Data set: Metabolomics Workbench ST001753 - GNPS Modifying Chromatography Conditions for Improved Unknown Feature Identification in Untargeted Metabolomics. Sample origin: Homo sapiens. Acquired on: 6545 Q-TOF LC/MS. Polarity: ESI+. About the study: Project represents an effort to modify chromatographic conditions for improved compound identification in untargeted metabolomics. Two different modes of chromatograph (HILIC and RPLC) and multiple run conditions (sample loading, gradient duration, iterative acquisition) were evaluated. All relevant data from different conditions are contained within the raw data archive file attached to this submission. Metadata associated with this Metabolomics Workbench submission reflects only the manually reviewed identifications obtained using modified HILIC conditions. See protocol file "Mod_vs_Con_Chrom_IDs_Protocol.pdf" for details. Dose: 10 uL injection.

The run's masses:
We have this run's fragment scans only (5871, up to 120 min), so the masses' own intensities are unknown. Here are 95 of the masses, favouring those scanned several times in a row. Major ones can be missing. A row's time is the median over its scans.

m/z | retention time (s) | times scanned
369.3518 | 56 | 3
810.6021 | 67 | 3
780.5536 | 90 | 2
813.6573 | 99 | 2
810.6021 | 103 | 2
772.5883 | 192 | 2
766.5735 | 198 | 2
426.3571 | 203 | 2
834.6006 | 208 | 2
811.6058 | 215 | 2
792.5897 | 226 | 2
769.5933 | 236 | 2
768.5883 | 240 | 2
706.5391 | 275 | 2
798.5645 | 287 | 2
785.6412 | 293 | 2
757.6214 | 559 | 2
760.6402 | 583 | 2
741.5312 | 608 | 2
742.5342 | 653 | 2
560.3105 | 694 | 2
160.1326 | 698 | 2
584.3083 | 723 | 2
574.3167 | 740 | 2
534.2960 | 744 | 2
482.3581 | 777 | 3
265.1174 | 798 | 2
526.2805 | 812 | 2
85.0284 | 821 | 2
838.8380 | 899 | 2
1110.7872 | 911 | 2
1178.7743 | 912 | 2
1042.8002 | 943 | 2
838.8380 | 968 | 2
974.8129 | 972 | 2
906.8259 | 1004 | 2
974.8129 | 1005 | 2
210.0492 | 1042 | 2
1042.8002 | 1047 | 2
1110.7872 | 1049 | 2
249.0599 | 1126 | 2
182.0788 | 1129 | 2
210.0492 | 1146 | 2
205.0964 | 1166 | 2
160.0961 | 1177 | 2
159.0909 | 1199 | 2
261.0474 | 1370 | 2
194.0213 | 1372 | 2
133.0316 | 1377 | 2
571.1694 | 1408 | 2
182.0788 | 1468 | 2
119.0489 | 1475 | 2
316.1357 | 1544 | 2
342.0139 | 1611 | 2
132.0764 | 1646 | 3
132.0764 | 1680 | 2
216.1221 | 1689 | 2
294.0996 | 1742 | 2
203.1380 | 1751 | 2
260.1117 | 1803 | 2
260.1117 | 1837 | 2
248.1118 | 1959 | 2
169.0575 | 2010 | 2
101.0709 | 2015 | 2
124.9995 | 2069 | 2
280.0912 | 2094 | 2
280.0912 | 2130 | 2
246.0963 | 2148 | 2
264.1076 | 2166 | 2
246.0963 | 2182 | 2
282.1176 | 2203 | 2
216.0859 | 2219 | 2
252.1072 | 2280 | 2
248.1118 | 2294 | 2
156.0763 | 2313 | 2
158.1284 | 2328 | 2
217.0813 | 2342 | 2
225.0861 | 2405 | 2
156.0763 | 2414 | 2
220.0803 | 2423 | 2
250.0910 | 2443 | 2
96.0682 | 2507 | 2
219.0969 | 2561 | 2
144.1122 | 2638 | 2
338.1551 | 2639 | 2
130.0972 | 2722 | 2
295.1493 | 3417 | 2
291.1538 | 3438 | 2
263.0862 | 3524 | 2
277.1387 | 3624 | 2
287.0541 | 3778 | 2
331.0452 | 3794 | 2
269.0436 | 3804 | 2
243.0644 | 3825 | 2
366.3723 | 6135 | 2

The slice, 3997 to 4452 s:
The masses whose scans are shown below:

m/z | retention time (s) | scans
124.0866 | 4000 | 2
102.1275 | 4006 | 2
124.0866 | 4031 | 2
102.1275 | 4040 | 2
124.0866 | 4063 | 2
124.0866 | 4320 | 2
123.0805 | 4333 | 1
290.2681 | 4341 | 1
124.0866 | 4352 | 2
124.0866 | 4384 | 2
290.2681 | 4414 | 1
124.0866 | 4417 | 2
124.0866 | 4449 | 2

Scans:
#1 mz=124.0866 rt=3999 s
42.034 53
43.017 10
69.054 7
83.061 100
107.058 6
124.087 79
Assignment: The ion is C6H10N3+.
Peak formulas, by exact mass:
- 42.034 = C2H4N+ (loss of C4H6N2)
- 83.061 = C4H7N2+ (loss of C2H3N)
- 124.087 = C6H10N3+ (precursor)

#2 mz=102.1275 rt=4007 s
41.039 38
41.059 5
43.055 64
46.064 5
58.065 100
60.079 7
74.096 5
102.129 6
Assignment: The ion is C6H16N+.
Peak formulas, by exact mass:
- 41.039 = C3H5+
- 46.064 = C2H8N+ (loss of C4H8)
- 58.065 = C3H8N+ (loss of C3H8)
- 74.096 = C4H12N+ (loss of C2H4)
- 102.129 = C6H16N+ (precursor)

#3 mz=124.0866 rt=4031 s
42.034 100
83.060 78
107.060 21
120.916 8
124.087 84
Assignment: The ion is C6H10N3+.
Peak formulas, by exact mass:
- 42.034 = C2H4N+ (loss of C4H6N2)
- 83.060 = C4H7N2+ (loss of C2H3N)
- 107.060 = C6H7N2+ (loss of NH3)
- 124.087 = C6H10N3+ (precursor)

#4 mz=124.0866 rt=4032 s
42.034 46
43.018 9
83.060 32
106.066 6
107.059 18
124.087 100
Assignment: The ion is C6H10N3+.
Peak formulas, by exact mass:
- 42.034 = C2H4N+ (loss of C4H6N2)
- 83.060 = C4H7N2+ (loss of C2H3N)
- 107.059 = C6H7N2+ (loss of NH3)
- 124.087 = C6H10N3+ (precursor)

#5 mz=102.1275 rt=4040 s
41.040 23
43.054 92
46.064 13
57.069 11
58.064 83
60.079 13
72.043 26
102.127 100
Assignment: The ion is C6H16N+. Class: Organonitrogen compounds.
Peak formulas, by exact mass:
- 43.054 = C3H7+ (loss of C3H9N)
- 46.064 = C2H8N+ (loss of C4H8)
- 58.064 = C3H8N+ (loss of C3H8)
- 102.127 = C6H16N+ (precursor)

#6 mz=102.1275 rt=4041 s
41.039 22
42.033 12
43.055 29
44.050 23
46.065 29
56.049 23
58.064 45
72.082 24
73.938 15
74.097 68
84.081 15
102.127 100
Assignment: C6H16N+; most likely C6H15N as [M+H]+. No structure assigned. Class: Organonitrogen compounds.
Peak formulas, by exact mass:
- 41.039 = C3H5+
- 43.055 = C3H7+ (loss of C3H9N)
- 44.050 = C2H6N+ (loss of C4H10)
- 46.065 = C2H8N+ (loss of C4H8)
- 72.082 = C4H10N+ (loss of C2H6)
- 74.097 = C4H12N+ (loss of C2H4)
- 102.127 = C6H16N+ (precursor)
Ranked candidates for C6H15N [M+H]+:
- hexylamine, CCCCCCN, p=15%
- Dipropylamine, CCCNCCC, p=4%
- not listed, p=81%

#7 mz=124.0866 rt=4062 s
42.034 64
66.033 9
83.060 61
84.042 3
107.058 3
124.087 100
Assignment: The ion is C6H10N3+.
Peak formulas, by exact mass:
- 42.034 = C2H4N+ (loss of C4H6N2)
- 66.033 = C4H4N+ (loss of C2H6N2)
- 83.060 = C4H7N2+ (loss of C2H3N)
- 124.087 = C6H10N3+ (precursor)

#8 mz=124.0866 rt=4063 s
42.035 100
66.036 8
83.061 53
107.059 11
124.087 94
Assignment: The ion is C6H10N3+.
Peak formulas, by exact mass:
- 42.035 = C2H4N+ (loss of C4H6N2)
- 83.061 = C4H7N2+ (loss of C2H3N)
- 107.059 = C6H7N2+ (loss of NH3)
- 124.087 = C6H10N3+ (precursor)

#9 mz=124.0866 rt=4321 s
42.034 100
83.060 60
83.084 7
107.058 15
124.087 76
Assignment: The ion is C6H10N3+.
Peak formulas, by exact mass:
- 42.034 = C2H4N+ (loss of C4H6N2)
- 83.060 = C4H7N2+ (loss of C2H3N)
- 124.087 = C6H10N3+ (precursor)

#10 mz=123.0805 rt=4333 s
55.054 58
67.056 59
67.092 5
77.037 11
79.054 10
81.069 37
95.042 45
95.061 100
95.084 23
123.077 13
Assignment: Tentative composition C8H11O+. Some main peaks are unassigned, so the spectrum may be mixed.

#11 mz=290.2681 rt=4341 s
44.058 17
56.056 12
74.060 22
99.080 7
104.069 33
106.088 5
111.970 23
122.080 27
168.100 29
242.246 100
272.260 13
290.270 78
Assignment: The ion is C16H36NO3+.
Peak formulas, by exact mass:
- 74.060 = C3H8NO+
- 99.080 = C6H11O+
- 104.069 = C4H10NO2+ (loss of C12H26O)
- 122.080 = C4H12NO3+ (loss of C12H24)
- 242.246 = C15H32NO+ (loss of CH4O2)
- 272.260 = C16H34NO2+ (loss of H2O)
- 290.270 = C16H36NO3+ (precursor)

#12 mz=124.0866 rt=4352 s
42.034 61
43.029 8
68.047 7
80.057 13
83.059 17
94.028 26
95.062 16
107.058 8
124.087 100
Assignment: C6H10N3+; most likely C6H9N3 as [M+H]+. No structure assigned.
Peak formulas, by exact mass:
- 42.034 = C2H4N+ (loss of C4H6N2)
- 83.059 = C4H7N2+ (loss of C2H3N)
- 124.087 = C6H10N3+ (precursor)

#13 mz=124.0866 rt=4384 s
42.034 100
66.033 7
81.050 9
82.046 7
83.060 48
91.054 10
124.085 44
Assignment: The ion is C6H10N3+.
Peak formulas, by exact mass:
- 42.034 = C2H4N+ (loss of C4H6N2)
- 66.033 = C4H4N+ (loss of C2H6N2)
- 83.060 = C4H7N2+ (loss of C2H3N)
- 124.085 = C6H10N3+ (precursor)

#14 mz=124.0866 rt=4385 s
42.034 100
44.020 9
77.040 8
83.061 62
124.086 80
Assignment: The ion is C6H10N3+.
Peak formulas, by exact mass:
- 42.034 = C2H4N+ (loss of C4H6N2)
- 83.061 = C4H7N2+ (loss of C2H3N)
- 124.086 = C6H10N3+ (precursor)

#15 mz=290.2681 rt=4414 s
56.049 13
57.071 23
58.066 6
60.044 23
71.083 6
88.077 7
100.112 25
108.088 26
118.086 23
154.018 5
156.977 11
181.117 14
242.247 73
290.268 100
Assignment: The ion is C16H36NO3+.
Peak formulas, by exact mass:
- 56.049 = C3H6N+
- 58.066 = C3H8N+
- 60.044 = C2H6NO+
- 88.077 = C4H10NO+
- 100.112 = C6H14N+ (loss of C10H22O3)
- 118.086 = C5H12NO2+ (loss of C11H24O)
- 242.247 = C15H32NO+ (loss of CH4O2)
- 290.268 = C16H36NO3+ (precursor)

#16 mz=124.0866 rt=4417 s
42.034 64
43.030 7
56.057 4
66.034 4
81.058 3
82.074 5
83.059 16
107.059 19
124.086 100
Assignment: The ion is C6H10N3+.
Peak formulas, by exact mass:
- 42.034 = C2H4N+ (loss of C4H6N2)
- 66.034 = C4H4N+ (loss of C2H6N2)
- 83.059 = C4H7N2+ (loss of C2H3N)
- 107.059 = C6H7N2+ (loss of NH3)
- 124.086 = C6H10N3+ (precursor)

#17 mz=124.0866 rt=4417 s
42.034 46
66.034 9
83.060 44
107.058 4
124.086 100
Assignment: The ion is C6H10N3+.
Peak formulas, by exact mass:
- 42.034 = C2H4N+ (loss of C4H6N2)
- 66.034 = C4H4N+ (loss of C2H6N2)
- 83.060 = C4H7N2+ (loss of C2H3N)
- 124.086 = C6H10N3+ (precursor)

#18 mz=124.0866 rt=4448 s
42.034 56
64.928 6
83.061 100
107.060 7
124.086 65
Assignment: The ion is C6H10N3+.
Peak formulas, by exact mass:
- 42.034 = C2H4N+ (loss of C4H6N2)
- 83.061 = C4H7N2+ (loss of C2H3N)
- 107.060 = C6H7N2+ (loss of NH3)
- 124.086 = C6H10N3+ (precursor)

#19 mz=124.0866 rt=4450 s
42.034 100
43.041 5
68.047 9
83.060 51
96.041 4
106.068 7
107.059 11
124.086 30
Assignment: The ion is C6H10N3+.
Peak formulas, by exact mass:
- 42.034 = C2H4N+ (loss of C4H6N2)
- 83.060 = C4H7N2+ (loss of C2H3N)
- 124.086 = C6H10N3+ (precursor)

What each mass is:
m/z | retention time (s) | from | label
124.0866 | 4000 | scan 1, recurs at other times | C6H10N3+ (perhaps background, or a peak's tail)
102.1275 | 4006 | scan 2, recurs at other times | C6H16N+ (perhaps background, or a peak's tail)
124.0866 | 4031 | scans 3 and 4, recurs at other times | C6H10N3+ (perhaps background, or a peak's tail)
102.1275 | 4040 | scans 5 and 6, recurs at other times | probably C6H15N [M+H]+ (perhaps background, or a peak's tail)
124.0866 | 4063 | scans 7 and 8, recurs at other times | C6H10N3+ (perhaps background, or a peak's tail)
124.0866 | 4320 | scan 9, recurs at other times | C6H10N3+ (perhaps background, or a peak's tail)
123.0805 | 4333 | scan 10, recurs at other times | tentatively C8H11O+ (the spectrum may be mixed) (perhaps background, or a peak's tail)
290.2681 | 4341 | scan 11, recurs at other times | C16H36NO3+ (perhaps background, or a peak's tail)
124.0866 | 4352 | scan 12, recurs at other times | probably C6H9N3 [M+H]+ (perhaps background, or a peak's tail)
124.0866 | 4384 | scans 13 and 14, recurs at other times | C6H10N3+ (perhaps background, or a peak's tail)
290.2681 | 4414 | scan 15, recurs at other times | C16H36NO3+ (perhaps background, or a peak's tail)
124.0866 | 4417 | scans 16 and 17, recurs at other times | C6H10N3+ (perhaps background, or a peak's tail)
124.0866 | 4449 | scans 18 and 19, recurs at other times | C6H10N3+ (perhaps background, or a peak's tail)